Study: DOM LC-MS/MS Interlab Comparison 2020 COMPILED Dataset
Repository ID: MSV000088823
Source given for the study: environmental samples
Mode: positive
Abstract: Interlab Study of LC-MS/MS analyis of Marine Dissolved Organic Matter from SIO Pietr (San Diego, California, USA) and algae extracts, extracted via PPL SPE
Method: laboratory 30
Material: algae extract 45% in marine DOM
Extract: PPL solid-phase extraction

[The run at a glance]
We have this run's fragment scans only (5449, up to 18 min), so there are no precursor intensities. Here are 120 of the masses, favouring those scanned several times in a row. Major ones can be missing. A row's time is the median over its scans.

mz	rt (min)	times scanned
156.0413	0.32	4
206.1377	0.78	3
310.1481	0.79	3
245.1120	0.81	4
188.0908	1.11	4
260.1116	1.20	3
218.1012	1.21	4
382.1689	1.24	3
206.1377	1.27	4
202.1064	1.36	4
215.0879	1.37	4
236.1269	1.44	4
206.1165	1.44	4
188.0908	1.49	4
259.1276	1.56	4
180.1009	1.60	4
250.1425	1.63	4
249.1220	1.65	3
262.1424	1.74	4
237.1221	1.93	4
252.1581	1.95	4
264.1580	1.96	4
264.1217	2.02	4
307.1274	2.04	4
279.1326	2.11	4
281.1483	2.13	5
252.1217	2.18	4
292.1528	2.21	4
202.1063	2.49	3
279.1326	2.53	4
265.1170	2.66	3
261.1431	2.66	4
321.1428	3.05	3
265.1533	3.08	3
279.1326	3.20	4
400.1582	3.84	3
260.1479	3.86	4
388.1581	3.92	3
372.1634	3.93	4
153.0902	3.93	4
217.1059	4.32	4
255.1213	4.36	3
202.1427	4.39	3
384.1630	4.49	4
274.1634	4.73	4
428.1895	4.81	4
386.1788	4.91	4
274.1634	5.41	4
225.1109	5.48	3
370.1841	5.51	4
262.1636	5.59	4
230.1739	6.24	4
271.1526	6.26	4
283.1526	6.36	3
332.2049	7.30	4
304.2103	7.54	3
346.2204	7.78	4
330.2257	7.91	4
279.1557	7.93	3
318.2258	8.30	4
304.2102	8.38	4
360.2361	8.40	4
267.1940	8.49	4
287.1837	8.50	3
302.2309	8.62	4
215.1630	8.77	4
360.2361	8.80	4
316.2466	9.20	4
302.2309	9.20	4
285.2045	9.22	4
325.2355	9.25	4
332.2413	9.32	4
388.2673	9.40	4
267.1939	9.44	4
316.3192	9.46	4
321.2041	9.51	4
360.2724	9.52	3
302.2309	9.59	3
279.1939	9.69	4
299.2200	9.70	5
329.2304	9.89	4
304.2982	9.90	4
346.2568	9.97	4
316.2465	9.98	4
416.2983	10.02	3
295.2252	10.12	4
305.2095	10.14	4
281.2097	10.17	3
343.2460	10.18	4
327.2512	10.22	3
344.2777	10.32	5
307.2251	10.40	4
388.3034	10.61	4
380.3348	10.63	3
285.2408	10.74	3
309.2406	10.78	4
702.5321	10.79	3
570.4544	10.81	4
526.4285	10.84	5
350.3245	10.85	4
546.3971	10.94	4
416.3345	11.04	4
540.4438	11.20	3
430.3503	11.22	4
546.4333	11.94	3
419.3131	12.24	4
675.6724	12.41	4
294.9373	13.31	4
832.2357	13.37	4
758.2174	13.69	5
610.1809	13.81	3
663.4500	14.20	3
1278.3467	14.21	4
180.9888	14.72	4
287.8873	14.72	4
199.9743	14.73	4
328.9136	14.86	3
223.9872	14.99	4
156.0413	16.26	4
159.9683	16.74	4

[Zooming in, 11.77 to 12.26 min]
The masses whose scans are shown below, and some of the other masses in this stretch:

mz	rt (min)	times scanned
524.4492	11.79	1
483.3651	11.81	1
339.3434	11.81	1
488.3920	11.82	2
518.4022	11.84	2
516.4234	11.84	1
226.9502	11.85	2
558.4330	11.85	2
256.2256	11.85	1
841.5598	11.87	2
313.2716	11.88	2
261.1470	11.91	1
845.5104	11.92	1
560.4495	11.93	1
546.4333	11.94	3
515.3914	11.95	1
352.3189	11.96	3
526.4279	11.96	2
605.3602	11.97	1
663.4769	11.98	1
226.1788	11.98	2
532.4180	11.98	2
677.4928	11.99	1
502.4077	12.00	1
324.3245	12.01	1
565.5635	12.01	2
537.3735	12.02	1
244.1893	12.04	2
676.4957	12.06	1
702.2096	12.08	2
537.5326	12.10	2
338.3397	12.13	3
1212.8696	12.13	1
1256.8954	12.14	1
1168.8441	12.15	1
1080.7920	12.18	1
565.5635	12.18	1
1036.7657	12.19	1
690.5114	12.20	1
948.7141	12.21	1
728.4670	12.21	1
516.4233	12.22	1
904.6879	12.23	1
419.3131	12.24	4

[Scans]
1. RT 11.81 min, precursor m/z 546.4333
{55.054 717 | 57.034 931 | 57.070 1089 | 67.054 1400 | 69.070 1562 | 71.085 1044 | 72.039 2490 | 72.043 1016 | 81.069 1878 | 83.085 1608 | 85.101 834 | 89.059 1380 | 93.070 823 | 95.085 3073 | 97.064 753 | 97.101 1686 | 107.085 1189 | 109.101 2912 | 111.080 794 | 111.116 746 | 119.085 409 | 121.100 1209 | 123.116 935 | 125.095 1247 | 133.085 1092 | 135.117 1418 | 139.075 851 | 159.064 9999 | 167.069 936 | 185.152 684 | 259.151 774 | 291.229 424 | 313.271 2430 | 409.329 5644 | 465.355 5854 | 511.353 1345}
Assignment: Ion C30H60NO7+, likely [M+NH4]+ of C30H56O7; structure open.
Peaks: 55.054: C4H7+; 57.034: C3H5O+; 57.070: C4H9+; 67.054: C5H7+; 69.070: C5H9+; 71.085: C5H11+; 81.069: C6H9+; 83.085: C6H11+; 85.101: C6H13+; 93.070: C7H9+; 95.085: C7H11+; 97.064: C6H9O+; 97.101: C7H13+; 107.085: C8H11+; 109.101: C8H13+; 111.080: C7H11O+; 111.116: C8H15+; 119.085: C9H11+; 123.116: C9H15+; 125.095: C8H13O+; 135.117: C10H15+; 139.075: C8H11O2+; 159.064: C7H11O4+; 167.069: C9H11O3+; 185.152: C11H21O2+; 291.229: C19H31O2+; 313.271: C19H37O3+; 465.355: C28H49O5+

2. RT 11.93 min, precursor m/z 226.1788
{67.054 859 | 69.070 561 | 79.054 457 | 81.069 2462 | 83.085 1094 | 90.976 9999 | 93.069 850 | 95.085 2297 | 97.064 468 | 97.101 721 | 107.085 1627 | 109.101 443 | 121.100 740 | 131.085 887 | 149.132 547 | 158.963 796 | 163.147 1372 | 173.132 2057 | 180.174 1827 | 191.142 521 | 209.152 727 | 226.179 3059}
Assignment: Best ion formula, uncertain: C13H24NO2+.
Peaks: 67.054: C5H7+ loss of C8H17NO2; 69.070: C5H9+ loss of C8H15NO2; 79.054: C6H7+ loss of C7H17NO2; 81.069: C6H9+ loss of C7H15NO2; 83.085: C6H11+ loss of C7H13NO2; 93.069: C7H9+ loss of C6H15NO2; 95.085: C7H11+ loss of C6H13NO2; 97.064: C6H9O+ loss of C7H15NO; 97.101: C7H13+ loss of C6H11NO2; 107.085: C8H11+ loss of C5H13NO2; 109.101: C8H13+ loss of C5H11NO2; 131.085: C10H11+; 149.132: C11H17+ loss of C2H7NO2; 163.147: C12H19+ loss of CH5NO2; 173.132: C13H17+ loss of 2 H2O + NH3; 180.174: C12H22N+ loss of CH2O2; 191.142: C13H19O+ loss of H2O + NH3; 209.152: C13H21O2+ loss of NH3; 226.179: C13H24NO2+ (precursor)

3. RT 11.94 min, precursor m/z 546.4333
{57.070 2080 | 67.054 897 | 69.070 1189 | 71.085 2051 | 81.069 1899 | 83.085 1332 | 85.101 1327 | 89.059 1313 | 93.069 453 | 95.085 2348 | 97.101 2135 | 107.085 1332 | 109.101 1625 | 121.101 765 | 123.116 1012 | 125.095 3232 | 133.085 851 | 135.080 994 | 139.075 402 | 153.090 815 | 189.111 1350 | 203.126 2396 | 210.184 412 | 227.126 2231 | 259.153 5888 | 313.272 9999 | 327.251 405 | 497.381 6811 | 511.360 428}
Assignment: Best ion formula, uncertain: C30H60NO7+.
Peaks: 57.070: C4H9+; 67.054: C5H7+; 69.070: C5H9+; 71.085: C5H11+; 81.069: C6H9+; 83.085: C6H11+; 85.101: C6H13+; 93.069: C7H9+; 95.085: C7H11+; 97.101: C7H13+; 107.085: C8H11+; 109.101: C8H13+; 123.116: C9H15+; 125.095: C8H13O+; 135.080: C9H11O+; 139.075: C8H11O2+; 153.090: C9H13O2+; 189.111: C9H17O4+; 203.126: C10H19O4+; 210.184: C13H24NO+; 227.126: C12H19O4+; 259.153: C13H23O5+; 313.272: C19H37O3+; 327.251: C19H35O4+; 497.381: C29H53O6+

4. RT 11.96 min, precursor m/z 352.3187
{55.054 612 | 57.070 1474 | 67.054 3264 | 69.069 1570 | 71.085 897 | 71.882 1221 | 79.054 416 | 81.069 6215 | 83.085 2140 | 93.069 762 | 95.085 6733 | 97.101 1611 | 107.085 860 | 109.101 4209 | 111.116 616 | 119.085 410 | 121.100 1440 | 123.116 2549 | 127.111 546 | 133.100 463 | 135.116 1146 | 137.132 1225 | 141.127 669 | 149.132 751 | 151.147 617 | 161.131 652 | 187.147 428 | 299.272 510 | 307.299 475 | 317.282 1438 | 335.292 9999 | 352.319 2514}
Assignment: A weak lead: FA 22:3, C22H38O2, [M+NH4]+.
Peaks: 55.054: C4H7+; 57.070: C4H9+; 67.054: C5H7+; 69.069: C5H9+; 71.085: C5H11+; 79.054: C6H7+; 81.069: C6H9+; 83.085: C6H11+; 93.069: C7H9+; 95.085: C7H11+; 97.101: C7H13+; 107.085: C8H11+; 109.101: C8H13+; 111.116: C8H15+; 119.085: C9H11+; 123.116: C9H15+; 127.111: C8H15O+; 133.100: C10H13+; 135.116: C10H15+; 137.132: C10H17+; 141.127: C9H17O+; 149.132: C11H17+; 151.147: C11H19+; 161.131: C12H17+; 187.147: C14H19+; 299.272: C22H35+ loss of 2 H2O + NH3; 307.299: C21H39O+ loss of CH3NO; 317.282: C22H37O+ loss of H2O + NH3; 335.292: C22H39O2+ loss of NH3; 352.319: C22H42NO2+ (precursor)

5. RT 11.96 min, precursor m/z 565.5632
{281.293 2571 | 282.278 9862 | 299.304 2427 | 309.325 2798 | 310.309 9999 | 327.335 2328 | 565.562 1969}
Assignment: [M+H]+ of C36H72N2O2; probably N-[2-(hexadecanoylamino)ethyl]octadecanamide, CCCCCCCCCCCCCCCCCC(=O)NCCNC(=O)CCCCCCCCCCCCCCC or a near isomer. Class: Fatty Acyls.
Peaks: 281.293: C18H37N2+; 282.278: C18H36NO+; 299.304: C18H39N2O+; 309.325: C20H41N2+; 310.309: C20H40NO+; 327.335: C20H43N2O+; 565.562: C36H73N2O2+ (precursor)

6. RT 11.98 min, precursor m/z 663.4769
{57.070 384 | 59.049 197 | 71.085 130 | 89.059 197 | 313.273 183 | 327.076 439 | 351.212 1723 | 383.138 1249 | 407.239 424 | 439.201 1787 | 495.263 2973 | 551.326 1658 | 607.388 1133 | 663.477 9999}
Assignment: Ion C37H68NaO8+, likely [M+Na]+ of C37H68O8; structure open.

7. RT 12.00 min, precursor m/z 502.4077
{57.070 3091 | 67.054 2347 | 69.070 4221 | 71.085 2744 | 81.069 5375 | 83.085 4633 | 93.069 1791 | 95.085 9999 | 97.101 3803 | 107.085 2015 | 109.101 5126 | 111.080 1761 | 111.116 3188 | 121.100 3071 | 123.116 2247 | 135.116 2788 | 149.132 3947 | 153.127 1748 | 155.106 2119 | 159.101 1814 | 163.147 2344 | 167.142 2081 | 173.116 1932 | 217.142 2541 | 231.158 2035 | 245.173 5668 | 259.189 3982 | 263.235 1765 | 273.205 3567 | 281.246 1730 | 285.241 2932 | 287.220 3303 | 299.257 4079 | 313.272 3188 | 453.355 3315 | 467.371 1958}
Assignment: Composition C28H56NO6+; not identified further.
Peaks: 57.070: C4H9+; 67.054: C5H7+; 69.070: C5H9+; 71.085: C5H11+; 81.069: C6H9+; 83.085: C6H11+; 93.069: C7H9+; 95.085: C7H11+; 97.101: C7H13+; 107.085: C8H11+; 109.101: C8H13+; 111.080: C7H11O+; 111.116: C8H15+; 123.116: C9H15+; 135.116: C10H15+; 149.132: C11H17+; 153.127: C10H17O+; 155.106: C9H15O2+; 159.101: C8H15O3+; 163.147: C12H19+; 167.142: C11H19O+; 173.116: C9H17O3+; 217.142: C11H21O4+; 231.158: C12H23O4+; 245.173: C13H25O4+; 259.189: C14H27O4+; 263.235: C18H31O+; 273.205: C15H29O4+; 281.246: C18H33O2+; 285.241: C17H33O3+; 287.220: C16H31O4+; 299.257: C18H35O3+; 313.272: C19H37O3+ loss of C9H19NO3; 453.355: C27H49O5+; 467.371: C28H51O5+ loss of H2O + NH3

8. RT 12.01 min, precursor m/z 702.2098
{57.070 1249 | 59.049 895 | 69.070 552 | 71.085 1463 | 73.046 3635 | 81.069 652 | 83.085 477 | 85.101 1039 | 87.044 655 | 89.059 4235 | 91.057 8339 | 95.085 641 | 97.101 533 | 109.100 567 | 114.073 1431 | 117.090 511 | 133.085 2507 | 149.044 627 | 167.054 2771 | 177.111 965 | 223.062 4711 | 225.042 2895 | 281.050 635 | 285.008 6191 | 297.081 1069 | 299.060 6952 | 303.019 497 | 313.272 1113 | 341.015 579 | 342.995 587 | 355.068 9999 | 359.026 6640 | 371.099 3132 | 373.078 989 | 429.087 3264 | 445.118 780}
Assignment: Reads as siloxane background ion.

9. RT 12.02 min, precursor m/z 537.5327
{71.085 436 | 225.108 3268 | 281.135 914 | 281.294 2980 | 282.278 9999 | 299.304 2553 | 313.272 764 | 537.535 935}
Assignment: Tentatively N-[2-(hexadecanoylamino)ethyl]hexadecanamide, CCCCCCCCCCCCCCCC(=O)NCCNC(=O)CCCCCCCCCCCCCCC or a related isomer (C34H68N2O2, [M+H]+). Class: Fatty Acyls.
Peaks: 71.085: C5H11+; 281.294: C18H37N2+; 282.278: C18H36NO+; 299.304: C18H39N2O+; 537.535: C34H69N2O2+ (precursor)

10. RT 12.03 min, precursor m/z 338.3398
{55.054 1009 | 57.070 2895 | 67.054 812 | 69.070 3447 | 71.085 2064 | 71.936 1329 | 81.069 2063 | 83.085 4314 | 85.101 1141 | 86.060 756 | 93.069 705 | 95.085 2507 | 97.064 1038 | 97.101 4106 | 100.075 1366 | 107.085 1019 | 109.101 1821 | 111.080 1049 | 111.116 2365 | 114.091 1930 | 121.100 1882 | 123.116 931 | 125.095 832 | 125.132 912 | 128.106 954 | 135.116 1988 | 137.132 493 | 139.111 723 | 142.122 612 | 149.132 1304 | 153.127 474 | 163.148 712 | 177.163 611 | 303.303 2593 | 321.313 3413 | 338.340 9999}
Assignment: Ion C22H44NO+, likely [M+H]+ of C22H43NO; structure open. Class: Fatty Acyls.
Peaks: 55.054: C4H7+; 57.070: C4H9+; 67.054: C5H7+; 69.070: C5H9+; 71.085: C5H11+; 81.069: C6H9+; 83.085: C6H11+; 85.101: C6H13+; 86.060: C4H8NO+; 93.069: C7H9+; 95.085: C7H11+; 97.064: C6H9O+; 97.101: C7H13+; 100.075: C5H10NO+; 107.085: C8H11+; 109.101: C8H13+; 111.080: C7H11O+; 111.116: C8H15+; 114.091: C6H12NO+; 123.116: C9H15+; 125.095: C8H13O+; 125.132: C9H17+; 128.106: C7H14NO+; 135.116: C10H15+; 137.132: C10H17+; 139.111: C9H15O+ loss of C13H29N; 142.122: C8H16NO+ loss of C14H28; 149.132: C11H17+; 153.127: C10H17O+ loss of C12H27N; 163.148: C12H19+; 177.163: C13H21+; 303.303: C22H39+ loss of H2O + NH3; 321.313: C22H41O+ loss of NH3; 338.340: C22H44NO+ (precursor)

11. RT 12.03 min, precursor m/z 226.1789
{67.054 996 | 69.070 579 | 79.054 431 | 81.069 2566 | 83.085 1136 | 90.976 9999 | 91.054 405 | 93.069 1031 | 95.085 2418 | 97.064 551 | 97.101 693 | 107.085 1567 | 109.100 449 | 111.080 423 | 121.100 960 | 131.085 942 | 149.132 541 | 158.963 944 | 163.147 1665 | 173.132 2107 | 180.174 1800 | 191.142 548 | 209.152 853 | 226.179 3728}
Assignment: Best ion formula, uncertain: C13H24NO2+.
Peaks: 67.054: C5H7+ loss of C8H17NO2; 69.070: C5H9+ loss of C8H15NO2; 79.054: C6H7+ loss of C7H17NO2; 81.069: C6H9+ loss of C7H15NO2; 83.085: C6H11+ loss of C7H13NO2; 91.054: C7H7+; 93.069: C7H9+ loss of C6H15NO2; 95.085: C7H11+ loss of C6H13NO2; 97.064: C6H9O+ loss of C7H15NO; 97.101: C7H13+ loss of C6H11NO2; 107.085: C8H11+ loss of C5H13NO2; 109.100: C8H13+ loss of C5H11NO2; 111.080: C7H11O+ loss of C6H13NO; 131.085: C10H11+; 149.132: C11H17+ loss of C2H7NO2; 163.147: C12H19+ loss of CH5NO2; 173.132: C13H17+ loss of 2 H2O + NH3; 180.174: C12H22N+ loss of CH2O2; 191.142: C13H19O+ loss of H2O + NH3; 209.152: C13H21O2+ loss of NH3; 226.179: C13H24NO2+ (precursor)

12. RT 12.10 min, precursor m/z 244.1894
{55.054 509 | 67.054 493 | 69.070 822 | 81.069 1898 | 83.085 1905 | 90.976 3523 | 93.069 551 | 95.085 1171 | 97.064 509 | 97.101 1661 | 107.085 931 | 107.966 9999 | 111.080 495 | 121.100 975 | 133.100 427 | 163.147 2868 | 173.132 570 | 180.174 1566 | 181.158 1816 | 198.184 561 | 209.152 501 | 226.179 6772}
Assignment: Ion C13H26NO3+, likely [M+H]+ of C13H25NO3; structure open.
Peaks: 55.054: C4H7+ loss of C9H19NO3; 67.054: C5H7+ loss of C8H19NO3; 69.070: C5H9+ loss of C8H17NO3; 81.069: C6H9+ loss of C7H17NO3; 83.085: C6H11+ loss of C7H15NO3; 93.069: C7H9+; 95.085: C7H11+ loss of C6H15NO3; 97.064: C6H9O+ loss of C7H17NO2; 97.101: C7H13+ loss of C6H13NO3; 107.085: C8H11+; 111.080: C7H11O+ loss of C6H15NO2; 133.100: C10H13+; 163.147: C12H19+; 173.132: C13H17+; 180.174: C12H22N+ loss of CH2O2 + H2O; 181.158: C12H21O+ loss of CH5NO2; 198.184: C12H24NO+ loss of CH2O2; 209.152: C13H21O2+ loss of H2O + NH3; 226.179: C13H24NO2+ loss of H2O
Structure candidates for C13H25NO3 [M+H]+, most likely first: 13-amino-13-oxotridecanoic acid, NC(=O)CCCCCCCCCCCC(=O)O (in silico) (12%); none of these (88%)

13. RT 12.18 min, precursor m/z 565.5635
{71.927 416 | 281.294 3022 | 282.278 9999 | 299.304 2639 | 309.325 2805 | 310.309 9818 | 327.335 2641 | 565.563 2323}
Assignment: [M+H]+ of C36H72N2O2; probably N-[2-(hexadecanoylamino)ethyl]octadecanamide, CCCCCCCCCCCCCCCCCC(=O)NCCNC(=O)CCCCCCCCCCCCCCC or a near isomer. Class: Fatty Acyls.
Peaks: 281.294: C18H37N2+; 282.278: C18H36NO+; 299.304: C18H39N2O+; 309.325: C20H41N2+; 310.309: C20H40NO+; 327.335: C20H43N2O+; 565.563: C36H73N2O2+ (precursor)

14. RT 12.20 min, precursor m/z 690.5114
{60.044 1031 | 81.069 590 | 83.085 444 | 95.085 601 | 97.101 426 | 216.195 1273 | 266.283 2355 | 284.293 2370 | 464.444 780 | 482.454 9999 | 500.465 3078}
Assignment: Composition C37H72NO10+; not identified further. Class: Sphingolipids.
Peaks: 60.044: C2H6NO+; 81.069: C6H9+; 83.085: C6H11+; 95.085: C7H11+; 97.101: C7H13+; 216.195: C12H26NO2+; 266.283: C18H36N+; 284.293: C18H38NO+; 464.444: C30H58NO2+; 482.454: C30H60NO3+; 500.465: C30H62NO4+ loss of C7H10O6

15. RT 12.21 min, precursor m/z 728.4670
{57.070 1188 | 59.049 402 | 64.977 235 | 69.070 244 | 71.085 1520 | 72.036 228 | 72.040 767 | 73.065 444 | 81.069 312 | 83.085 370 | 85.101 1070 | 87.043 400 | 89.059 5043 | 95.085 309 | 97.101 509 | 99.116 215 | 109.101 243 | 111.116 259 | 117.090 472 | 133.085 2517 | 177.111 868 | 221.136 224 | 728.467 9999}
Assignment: Formula candidates: C35H71NO12P+ 0.38; C40H67NNaO9+ 0.08. Small ions: 133.085 C6H13O3+, 117.090 C6H13O2+, 111.116 C8H15+, 97.101 C7H13+, 95.085 C7H11+, 89.059 C4H9O2+, 87.043 C4H7O2+, 85.101 C6H13+, 83.085 C6H11+, 81.069 C6H9+, 73.065 C4H9O+, 71.085 C5H11+, 59.049 C3H7O+, 57.070 C4H9+. Often a marker: 133.085 (polyethylene glycol unit), 89.059 (polyethylene glycol unit); isomers are possible.

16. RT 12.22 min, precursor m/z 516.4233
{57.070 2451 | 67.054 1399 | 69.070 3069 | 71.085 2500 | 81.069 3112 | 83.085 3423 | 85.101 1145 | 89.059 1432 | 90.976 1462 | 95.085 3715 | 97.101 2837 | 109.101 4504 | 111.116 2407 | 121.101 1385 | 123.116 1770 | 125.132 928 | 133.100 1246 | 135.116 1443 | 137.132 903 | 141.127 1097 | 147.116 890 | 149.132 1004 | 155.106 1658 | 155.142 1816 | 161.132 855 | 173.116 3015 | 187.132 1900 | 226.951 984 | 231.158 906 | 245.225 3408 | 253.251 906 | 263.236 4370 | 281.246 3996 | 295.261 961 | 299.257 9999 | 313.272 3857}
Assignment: Ion C29H58NO6+, likely [M+NH4]+ of C29H54O6; structure open.
Peaks: 57.070: C4H9+; 67.054: C5H7+; 69.070: C5H9+; 71.085: C5H11+; 81.069: C6H9+; 83.085: C6H11+; 85.101: C6H13+; 95.085: C7H11+; 97.101: C7H13+; 109.101: C8H13+; 111.116: C8H15+; 123.116: C9H15+; 125.132: C9H17+; 133.100: C10H13+; 135.116: C10H15+; 137.132: C10H17+; 141.127: C9H17O+; 147.116: C11H15+; 149.132: C11H17+; 155.106: C9H15O2+; 155.142: C10H19O+; 161.132: C12H17+; 173.116: C9H17O3+; 187.132: C10H19O3+; 231.158: C12H23O4+; 245.225: C18H29+; 253.251: C17H33O+; 263.236: C18H31O+; 281.246: C18H33O2+; 295.261: C19H35O2+; 299.257: C18H35O3+; 313.272: C19H37O3+

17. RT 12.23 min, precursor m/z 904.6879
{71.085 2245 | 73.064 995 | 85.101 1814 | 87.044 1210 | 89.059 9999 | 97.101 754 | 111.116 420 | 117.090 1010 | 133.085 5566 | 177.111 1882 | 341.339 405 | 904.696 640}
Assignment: Ion C46H98NO15+, likely [M+NH4]+ of C46H94O15; structure open. Class: Organooxygen compounds.
Peaks: 71.085: C5H11+; 73.064: C4H9O+; 85.101: C6H13+; 87.044: C4H7O2+; 89.059: C4H9O2+; 97.101: C7H13+; 111.116: C8H15+; 117.090: C6H13O2+; 133.085: C6H13O3+; 177.111: C8H17O4+; 341.339: C22H45O2+; 904.696: C46H98NO15+ (precursor)
Structure candidates for C46H94O15 [M+NH4]+, most likely first: CCCCCCCCCCCCCCCCCCOCCOCCOCCOCCOCCOCCOCCOCCOCCOCCOCCOCCOCCOCCO (49%); none of these (51%)

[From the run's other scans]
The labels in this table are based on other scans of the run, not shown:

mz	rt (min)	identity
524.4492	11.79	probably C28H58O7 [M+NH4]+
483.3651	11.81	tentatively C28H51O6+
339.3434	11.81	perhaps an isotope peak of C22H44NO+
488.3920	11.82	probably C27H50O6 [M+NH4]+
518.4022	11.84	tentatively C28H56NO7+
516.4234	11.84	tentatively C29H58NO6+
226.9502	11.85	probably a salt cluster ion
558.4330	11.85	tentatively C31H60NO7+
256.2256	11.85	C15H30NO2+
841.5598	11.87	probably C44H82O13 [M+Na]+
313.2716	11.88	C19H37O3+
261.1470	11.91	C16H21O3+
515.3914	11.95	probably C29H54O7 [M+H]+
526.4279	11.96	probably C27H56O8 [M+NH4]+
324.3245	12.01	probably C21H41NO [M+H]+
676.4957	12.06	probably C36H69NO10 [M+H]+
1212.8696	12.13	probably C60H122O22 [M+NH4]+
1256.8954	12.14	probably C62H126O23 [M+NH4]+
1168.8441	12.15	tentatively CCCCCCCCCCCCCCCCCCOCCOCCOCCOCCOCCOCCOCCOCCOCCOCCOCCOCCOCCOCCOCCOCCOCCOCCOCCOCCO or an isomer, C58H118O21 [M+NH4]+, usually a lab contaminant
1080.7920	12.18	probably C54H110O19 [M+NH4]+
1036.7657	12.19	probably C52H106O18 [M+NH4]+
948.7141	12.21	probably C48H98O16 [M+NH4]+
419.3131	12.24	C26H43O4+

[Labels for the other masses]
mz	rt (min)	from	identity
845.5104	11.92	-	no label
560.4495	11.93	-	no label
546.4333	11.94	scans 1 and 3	probably C30H56O7 [M+NH4]+
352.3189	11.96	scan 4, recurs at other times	tentatively FA 22:3, C22H38O2 [M+NH4]+ (perhaps background, or a peak's tail)
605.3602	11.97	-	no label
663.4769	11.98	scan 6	probably C37H68O8 [M+Na]+
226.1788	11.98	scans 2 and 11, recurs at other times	tentatively C13H24NO2+ (perhaps background, or a peak's tail)
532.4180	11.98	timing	probably [M+NH4]+ of the molecule that gives 515.3914 (C29H54O7)
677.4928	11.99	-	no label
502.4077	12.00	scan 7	C28H56NO6+
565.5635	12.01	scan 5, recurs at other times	likely N-[2-(hexadecanoylamino)ethyl]octadecanamide or an isomer, C36H72N2O2 [M+H]+, usually a lab contaminant (perhaps background, or a peak's tail)
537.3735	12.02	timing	probably [M+Na]+ of the molecule that gives 515.3914 (C29H54O7)
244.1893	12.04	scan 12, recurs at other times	probably C13H25NO3 [M+H]+ (perhaps background, or a peak's tail)
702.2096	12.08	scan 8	probably a siloxane background ion
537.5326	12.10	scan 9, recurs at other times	tentatively N-[2-(hexadecanoylamino)ethyl]hexadecanamide or an isomer, C34H68N2O2 [M+H]+, usually a lab contaminant (perhaps background, or a peak's tail)
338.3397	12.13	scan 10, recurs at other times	probably C22H43NO [M+H]+ (perhaps background, or a peak's tail)
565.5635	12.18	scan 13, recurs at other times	likely N-[2-(hexadecanoylamino)ethyl]octadecanamide or an isomer, C36H72N2O2 [M+H]+, usually a lab contaminant (perhaps background, or a peak's tail)
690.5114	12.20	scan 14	C37H72NO10+
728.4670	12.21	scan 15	no label
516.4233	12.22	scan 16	probably C29H54O6 [M+NH4]+
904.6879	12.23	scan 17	probably C46H94O15 [M+NH4]+

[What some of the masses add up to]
- At 11.95 min, 3 masses probably come from one molecule, C29H54O7: 515.3914 [M+H]+, 537.3735 [M+Na]+ and 532.4180 [M+NH4]+.